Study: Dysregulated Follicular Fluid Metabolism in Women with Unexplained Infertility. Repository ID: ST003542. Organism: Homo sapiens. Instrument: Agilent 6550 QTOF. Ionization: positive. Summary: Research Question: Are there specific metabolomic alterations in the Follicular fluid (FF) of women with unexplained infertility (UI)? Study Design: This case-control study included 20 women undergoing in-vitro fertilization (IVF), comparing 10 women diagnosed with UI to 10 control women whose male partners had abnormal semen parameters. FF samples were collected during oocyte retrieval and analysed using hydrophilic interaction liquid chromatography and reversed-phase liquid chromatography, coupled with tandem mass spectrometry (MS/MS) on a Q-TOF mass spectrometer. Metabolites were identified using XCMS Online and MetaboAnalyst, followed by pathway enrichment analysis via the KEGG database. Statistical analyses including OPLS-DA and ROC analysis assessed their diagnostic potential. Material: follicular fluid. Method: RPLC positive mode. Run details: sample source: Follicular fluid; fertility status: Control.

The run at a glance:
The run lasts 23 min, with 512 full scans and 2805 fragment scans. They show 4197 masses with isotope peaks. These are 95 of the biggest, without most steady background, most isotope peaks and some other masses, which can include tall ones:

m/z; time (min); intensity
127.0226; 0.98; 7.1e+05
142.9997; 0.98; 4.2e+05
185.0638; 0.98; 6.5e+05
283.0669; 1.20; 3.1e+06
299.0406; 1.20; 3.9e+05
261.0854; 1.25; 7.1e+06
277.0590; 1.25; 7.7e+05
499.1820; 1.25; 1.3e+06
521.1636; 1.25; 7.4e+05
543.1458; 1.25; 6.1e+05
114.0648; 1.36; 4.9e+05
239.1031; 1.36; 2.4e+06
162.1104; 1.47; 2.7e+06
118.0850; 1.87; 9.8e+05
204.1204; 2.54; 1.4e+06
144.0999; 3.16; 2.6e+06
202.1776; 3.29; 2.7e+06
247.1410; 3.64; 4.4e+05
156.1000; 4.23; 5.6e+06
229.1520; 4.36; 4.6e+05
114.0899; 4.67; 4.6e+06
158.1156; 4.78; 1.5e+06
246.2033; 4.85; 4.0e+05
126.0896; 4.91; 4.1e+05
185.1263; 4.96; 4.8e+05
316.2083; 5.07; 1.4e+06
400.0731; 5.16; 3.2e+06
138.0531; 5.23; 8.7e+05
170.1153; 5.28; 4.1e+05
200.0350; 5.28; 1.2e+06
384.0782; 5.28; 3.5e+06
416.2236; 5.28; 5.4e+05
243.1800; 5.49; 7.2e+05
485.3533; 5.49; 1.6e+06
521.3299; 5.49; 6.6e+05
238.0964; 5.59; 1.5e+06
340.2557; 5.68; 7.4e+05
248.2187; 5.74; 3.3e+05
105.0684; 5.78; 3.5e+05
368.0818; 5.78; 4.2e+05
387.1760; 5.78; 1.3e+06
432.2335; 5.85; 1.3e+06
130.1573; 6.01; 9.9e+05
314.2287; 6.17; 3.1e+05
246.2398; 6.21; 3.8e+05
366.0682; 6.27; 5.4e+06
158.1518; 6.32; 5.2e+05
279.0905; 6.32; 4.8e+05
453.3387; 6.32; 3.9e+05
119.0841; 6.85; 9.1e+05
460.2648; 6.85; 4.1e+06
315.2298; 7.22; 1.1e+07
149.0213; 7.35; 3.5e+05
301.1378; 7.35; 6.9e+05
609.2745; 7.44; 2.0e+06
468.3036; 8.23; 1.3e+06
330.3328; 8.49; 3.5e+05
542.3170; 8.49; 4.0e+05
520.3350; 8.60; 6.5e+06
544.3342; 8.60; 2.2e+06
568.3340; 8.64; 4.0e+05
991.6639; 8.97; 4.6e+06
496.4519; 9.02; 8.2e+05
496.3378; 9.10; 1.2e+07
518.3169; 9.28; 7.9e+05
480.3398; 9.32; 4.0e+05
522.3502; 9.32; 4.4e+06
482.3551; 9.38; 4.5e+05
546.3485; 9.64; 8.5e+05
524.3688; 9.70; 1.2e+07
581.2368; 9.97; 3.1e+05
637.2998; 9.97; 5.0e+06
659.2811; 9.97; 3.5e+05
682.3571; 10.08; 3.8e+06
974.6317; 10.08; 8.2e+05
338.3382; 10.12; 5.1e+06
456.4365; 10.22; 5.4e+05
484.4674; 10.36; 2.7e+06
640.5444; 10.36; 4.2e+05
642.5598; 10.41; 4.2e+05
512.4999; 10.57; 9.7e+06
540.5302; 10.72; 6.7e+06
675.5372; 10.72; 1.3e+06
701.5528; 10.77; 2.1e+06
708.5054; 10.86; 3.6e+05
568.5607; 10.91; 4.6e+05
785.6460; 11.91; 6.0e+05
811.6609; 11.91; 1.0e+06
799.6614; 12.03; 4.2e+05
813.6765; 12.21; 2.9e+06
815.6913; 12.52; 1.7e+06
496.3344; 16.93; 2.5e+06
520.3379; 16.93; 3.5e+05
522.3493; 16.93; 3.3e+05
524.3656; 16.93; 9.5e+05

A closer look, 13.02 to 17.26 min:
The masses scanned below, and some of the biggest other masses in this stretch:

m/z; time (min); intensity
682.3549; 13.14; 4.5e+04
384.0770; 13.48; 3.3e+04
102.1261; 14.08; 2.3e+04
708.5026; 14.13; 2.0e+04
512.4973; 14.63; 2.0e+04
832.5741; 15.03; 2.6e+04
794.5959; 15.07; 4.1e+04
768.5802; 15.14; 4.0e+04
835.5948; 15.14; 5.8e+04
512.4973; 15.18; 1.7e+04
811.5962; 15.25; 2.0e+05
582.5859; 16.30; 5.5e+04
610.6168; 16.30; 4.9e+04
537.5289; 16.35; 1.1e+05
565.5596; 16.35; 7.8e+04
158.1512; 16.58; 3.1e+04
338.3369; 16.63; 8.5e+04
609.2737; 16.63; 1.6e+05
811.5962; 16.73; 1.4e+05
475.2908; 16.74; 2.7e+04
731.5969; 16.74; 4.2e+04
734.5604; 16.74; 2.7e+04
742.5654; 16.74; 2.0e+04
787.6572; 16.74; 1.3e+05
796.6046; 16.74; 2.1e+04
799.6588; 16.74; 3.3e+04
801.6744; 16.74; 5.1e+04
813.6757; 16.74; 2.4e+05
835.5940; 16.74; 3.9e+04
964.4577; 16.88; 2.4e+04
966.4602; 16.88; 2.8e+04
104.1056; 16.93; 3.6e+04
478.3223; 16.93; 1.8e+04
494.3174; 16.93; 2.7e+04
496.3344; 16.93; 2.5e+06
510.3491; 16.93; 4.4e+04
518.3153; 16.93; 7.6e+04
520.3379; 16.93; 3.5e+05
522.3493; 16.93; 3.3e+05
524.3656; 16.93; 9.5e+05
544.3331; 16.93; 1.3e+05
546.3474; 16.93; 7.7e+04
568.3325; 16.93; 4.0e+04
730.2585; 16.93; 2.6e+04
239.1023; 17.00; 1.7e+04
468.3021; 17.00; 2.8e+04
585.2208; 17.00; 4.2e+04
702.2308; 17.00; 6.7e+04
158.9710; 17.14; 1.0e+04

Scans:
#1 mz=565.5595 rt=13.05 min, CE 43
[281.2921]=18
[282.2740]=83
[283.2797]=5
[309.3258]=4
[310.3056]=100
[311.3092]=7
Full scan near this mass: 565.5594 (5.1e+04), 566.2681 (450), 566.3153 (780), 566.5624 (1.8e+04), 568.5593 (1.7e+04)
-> Ion formula probably C36H73N2O2+. This spectrum alone may not be enough to confirm it. Some main peaks are unassigned, so the spectrum may be mixed.

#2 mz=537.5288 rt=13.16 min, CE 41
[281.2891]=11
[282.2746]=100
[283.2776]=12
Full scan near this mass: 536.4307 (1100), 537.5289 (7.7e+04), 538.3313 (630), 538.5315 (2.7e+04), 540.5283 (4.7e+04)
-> Composition C34H69N2O2+; not identified further. A better scan would help confirm this. Some main peaks are unassigned, so the spectrum may be mixed.

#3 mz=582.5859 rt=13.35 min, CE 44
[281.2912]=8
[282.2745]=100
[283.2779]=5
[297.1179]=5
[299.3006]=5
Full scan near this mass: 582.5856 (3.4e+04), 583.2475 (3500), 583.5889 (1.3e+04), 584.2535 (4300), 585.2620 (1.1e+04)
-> Composition C36H76N3O2+; not identified further. Another ion of the same compound would help confirm this. Some main peaks are unassigned, so the spectrum may be mixed.

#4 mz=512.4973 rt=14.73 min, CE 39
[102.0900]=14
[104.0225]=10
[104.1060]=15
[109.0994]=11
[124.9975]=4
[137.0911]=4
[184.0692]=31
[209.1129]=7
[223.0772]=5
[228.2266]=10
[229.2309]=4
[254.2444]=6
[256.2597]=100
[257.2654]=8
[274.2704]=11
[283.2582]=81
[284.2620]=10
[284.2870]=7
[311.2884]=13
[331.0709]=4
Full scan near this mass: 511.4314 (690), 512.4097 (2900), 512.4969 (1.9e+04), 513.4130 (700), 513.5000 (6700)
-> By mass alone: 109.0994 C8H13+, 104.1060 C5H14NO+.

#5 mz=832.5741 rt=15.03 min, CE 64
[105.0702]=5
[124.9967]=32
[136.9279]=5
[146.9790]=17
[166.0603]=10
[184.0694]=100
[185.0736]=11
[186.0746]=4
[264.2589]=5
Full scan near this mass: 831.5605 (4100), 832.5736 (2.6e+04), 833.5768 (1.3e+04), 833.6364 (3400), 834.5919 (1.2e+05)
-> Ion formula probably C46H84NNaO8P+. (p = 0.90). Class: Glycerophospholipids. Another ion of the same compound would help confirm this.
Fragment ions:
  166.0603 = C9H10O3+•

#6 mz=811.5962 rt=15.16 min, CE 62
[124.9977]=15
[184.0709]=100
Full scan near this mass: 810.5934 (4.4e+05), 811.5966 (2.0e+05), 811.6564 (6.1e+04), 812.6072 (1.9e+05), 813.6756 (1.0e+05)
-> Probably PC 38:4, C46H84NO8P, as [M+H]+. The selected precursor is its M+1 isotope peak. (p = 0.78)

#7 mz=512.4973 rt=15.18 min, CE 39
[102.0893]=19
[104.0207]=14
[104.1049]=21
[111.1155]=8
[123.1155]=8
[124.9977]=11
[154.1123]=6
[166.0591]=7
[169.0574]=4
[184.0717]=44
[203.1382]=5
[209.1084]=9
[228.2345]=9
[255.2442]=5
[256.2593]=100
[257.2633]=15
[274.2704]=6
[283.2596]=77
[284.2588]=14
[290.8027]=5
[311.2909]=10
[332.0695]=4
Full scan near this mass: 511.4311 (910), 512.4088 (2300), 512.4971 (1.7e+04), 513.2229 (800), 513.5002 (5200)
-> By mass alone: 123.1155 C9H15+, 111.1155 C8H15+.

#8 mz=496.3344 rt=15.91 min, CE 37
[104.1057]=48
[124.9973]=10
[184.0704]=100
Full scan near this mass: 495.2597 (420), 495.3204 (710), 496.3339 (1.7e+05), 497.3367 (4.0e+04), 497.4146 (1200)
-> [M+H]+ of LPC 16:0, C24H50NO7P (rule-based lipid annotation). The spectrum gives chain length, not branching or attachment site.
Fragment ions:
  104.1057 = C5H14NO+

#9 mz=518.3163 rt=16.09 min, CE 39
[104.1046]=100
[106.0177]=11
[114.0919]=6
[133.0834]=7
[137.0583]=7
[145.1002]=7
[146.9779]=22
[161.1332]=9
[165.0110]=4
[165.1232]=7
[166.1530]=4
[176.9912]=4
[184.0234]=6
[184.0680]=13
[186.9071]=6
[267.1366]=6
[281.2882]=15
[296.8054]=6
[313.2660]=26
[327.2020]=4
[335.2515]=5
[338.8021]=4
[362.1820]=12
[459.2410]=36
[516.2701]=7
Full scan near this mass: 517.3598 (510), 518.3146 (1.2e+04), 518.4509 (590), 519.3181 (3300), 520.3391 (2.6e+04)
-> Comes out with scan 8, and the two masses fit one molecule, C24H50NO7P, as [M+H]+ there and [M+Na]+ here. That would make the ion C24H50NNaO7P+.

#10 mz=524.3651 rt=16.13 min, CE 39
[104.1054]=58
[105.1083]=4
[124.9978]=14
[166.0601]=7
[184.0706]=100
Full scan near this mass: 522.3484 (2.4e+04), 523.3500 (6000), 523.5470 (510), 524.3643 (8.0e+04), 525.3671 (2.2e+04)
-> Lipid: LPC 18:0 (C26H54NO7P, [M+H]+). Branching and the place of the chain on the backbone are not determined.
Fragment ions:
  124.9978 = C2H6O4P+
  104.1054 = C5H14NO+

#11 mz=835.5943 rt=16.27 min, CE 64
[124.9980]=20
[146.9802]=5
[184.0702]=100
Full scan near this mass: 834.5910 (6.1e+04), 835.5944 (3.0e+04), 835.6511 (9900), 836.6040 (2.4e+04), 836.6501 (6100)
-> Ion formula probably C48H85NO8P+. The selected precursor is its M+1 isotope peak.

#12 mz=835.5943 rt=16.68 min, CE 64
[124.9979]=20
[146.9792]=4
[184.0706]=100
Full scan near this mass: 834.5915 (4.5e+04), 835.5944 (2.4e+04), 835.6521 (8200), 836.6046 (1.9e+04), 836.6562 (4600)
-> Ion formula probably C48H85NO8P+. (p = 0.71) Class: Glycerophospholipids. The selected precursor is its M+1 isotope peak.

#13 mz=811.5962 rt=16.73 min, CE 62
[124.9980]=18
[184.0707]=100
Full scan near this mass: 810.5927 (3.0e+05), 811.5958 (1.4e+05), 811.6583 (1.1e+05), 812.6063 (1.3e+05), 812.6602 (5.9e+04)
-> Composition C46H85NO8P+; not identified further. The selected precursor is its M+1 isotope peak. (p = 0.96)

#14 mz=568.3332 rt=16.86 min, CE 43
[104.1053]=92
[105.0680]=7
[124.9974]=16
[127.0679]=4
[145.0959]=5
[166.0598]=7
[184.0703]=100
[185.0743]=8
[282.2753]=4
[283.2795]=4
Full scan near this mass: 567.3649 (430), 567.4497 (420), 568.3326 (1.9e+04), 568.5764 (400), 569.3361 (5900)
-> This mass peaks at the same time as that of scan 10, and the two masses fit one molecule, C26H54NO7P, as [M+H]+ there and [M+2Na-H]+ here. Without that clue: Composition C28H52NNaO7P+; not identified further. Another ion of the same compound would help confirm this.

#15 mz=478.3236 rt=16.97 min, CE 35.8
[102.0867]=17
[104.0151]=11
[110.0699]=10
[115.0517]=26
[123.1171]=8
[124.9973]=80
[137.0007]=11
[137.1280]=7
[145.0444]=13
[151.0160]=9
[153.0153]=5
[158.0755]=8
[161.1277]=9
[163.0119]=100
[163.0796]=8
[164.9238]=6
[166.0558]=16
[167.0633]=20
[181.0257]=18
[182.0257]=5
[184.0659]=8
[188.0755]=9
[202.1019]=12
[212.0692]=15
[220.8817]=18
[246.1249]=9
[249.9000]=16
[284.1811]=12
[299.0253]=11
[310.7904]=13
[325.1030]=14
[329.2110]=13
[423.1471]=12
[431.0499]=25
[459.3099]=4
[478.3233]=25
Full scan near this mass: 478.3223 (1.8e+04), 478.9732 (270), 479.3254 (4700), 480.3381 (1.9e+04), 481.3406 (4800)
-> Ion formula probably C24H49NO6P+. Another ion of the same compound would help confirm this. Some main peaks are unassigned, so the spectrum may be mixed.

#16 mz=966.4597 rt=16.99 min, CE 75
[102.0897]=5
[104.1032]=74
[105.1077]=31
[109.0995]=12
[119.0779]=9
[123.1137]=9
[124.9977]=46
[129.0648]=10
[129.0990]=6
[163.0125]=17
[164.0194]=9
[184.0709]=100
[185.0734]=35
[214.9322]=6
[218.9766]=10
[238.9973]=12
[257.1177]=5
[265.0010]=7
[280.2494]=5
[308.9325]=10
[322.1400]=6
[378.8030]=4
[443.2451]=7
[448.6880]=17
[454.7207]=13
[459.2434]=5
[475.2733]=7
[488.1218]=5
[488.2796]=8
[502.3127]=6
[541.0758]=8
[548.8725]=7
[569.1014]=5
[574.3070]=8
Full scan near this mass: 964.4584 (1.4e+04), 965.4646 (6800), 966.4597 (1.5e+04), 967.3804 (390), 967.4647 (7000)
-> By mass alone: 129.0648 C5H9N2O2+, 109.0995 C8H13+.

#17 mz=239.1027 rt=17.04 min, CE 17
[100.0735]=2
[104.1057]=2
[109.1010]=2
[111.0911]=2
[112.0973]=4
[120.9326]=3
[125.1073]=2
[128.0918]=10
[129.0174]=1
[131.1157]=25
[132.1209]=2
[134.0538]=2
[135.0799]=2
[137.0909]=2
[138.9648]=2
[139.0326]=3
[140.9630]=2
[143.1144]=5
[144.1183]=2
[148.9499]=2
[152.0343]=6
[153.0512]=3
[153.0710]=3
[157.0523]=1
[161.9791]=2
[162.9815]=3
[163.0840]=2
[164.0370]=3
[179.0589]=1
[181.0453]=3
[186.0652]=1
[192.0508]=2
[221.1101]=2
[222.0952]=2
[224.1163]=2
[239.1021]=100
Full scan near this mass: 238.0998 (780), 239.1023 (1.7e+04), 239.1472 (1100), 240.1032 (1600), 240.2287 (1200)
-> By mass alone: 135.0799 C9H11O+, 111.0911 C6H11N2+, 109.1010 C8H13+, 104.1057 C5H14NO+.

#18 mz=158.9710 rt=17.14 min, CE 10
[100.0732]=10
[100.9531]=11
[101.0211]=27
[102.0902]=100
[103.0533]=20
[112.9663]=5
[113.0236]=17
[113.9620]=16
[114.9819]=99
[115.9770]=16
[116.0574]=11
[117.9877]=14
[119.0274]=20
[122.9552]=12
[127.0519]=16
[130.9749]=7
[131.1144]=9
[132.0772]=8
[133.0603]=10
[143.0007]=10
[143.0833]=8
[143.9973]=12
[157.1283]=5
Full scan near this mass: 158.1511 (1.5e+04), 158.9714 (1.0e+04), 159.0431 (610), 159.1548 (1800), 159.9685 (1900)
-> Neutral losses: CO2 to 114.9819.

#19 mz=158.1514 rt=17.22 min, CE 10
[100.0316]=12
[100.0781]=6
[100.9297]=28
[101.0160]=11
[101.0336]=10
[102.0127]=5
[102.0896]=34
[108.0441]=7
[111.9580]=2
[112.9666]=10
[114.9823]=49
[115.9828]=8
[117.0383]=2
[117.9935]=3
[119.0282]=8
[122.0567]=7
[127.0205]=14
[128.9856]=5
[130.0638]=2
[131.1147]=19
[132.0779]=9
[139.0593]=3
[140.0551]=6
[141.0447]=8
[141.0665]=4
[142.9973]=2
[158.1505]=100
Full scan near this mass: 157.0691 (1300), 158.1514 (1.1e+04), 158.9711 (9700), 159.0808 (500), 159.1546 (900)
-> Neutral losses: C4H8 to 102.0896.

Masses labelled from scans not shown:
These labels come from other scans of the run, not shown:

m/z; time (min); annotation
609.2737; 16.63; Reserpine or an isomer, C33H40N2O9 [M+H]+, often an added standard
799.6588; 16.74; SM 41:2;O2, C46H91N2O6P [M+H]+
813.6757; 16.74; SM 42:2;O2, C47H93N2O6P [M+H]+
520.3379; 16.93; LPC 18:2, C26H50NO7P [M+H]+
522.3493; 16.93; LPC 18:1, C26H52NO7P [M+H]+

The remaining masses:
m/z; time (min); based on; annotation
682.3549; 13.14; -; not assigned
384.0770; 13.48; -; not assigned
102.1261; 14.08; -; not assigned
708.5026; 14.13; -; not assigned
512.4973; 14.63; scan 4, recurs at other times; not assigned (perhaps background, or a peak's tail)
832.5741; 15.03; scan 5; tentatively C46H84NNaO8P+
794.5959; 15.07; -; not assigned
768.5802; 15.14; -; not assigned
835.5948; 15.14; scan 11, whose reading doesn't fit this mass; not assigned
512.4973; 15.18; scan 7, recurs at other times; not assigned (perhaps background, or a peak's tail)
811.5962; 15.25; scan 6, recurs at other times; perhaps an isotope peak of C46H85NO8P+ (perhaps background, or a peak's tail)
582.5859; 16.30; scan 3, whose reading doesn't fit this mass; not assigned
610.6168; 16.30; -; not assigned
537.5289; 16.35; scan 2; probably C34H69N2O2+ (the spectrum may be mixed)
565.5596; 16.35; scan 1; tentatively C36H73N2O2+ (the spectrum may be mixed)
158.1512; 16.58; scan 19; not assigned
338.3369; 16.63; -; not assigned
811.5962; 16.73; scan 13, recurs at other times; perhaps an isotope peak of C46H85NO8P+ (perhaps background, or a peak's tail)
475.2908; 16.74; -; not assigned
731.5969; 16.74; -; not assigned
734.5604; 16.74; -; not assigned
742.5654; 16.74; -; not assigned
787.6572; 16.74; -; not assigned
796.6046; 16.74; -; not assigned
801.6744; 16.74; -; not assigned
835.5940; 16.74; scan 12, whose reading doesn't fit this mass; not assigned
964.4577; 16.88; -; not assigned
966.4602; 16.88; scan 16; not assigned
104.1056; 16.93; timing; probably an in-source fragment of the molecule that gives 496.3344 (LPC 16:0)
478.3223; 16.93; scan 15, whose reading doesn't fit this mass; not assigned
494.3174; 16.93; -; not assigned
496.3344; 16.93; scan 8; LPC 16:0, C24H50NO7P [M+H]+
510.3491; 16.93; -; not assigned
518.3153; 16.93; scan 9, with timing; probably [M+Na]+ of the molecule that gives 496.3344 (LPC 16:0)
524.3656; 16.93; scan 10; LPC 18:0, C26H54NO7P [M+H]+
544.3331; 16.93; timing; probably [M+Na]+ of the molecule that gives 522.3493 (LPC 18:1)
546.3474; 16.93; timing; probably [M+Na]+ of the molecule that gives 524.3656 (LPC 18:0)
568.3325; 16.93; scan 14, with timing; probably C28H52NNaO7P+, though it may just be [M+2Na-H]+ of the molecule that gives 524.3656 (LPC 18:0)
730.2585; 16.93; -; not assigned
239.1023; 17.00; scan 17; not assigned
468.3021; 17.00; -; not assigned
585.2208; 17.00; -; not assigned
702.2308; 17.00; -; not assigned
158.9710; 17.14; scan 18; not assigned

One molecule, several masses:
- At 16.93 min, 3 masses probably come from one molecule, LPC 16:0 (C24H50NO7P): 496.3344 [M+H]+, 518.3153 [M+Na]+ and 104.1056 fragment.
- At 16.93 min, 2 masses probably come from one molecule, LPC 18:0 (C26H54NO7P): 524.3656 [M+H]+ and 546.3474 [M+Na]+.
- At 16.93 min, 2 masses probably come from one molecule, LPC 18:1 (C26H52NO7P): 522.3493 [M+H]+ and 544.3331 [M+Na]+.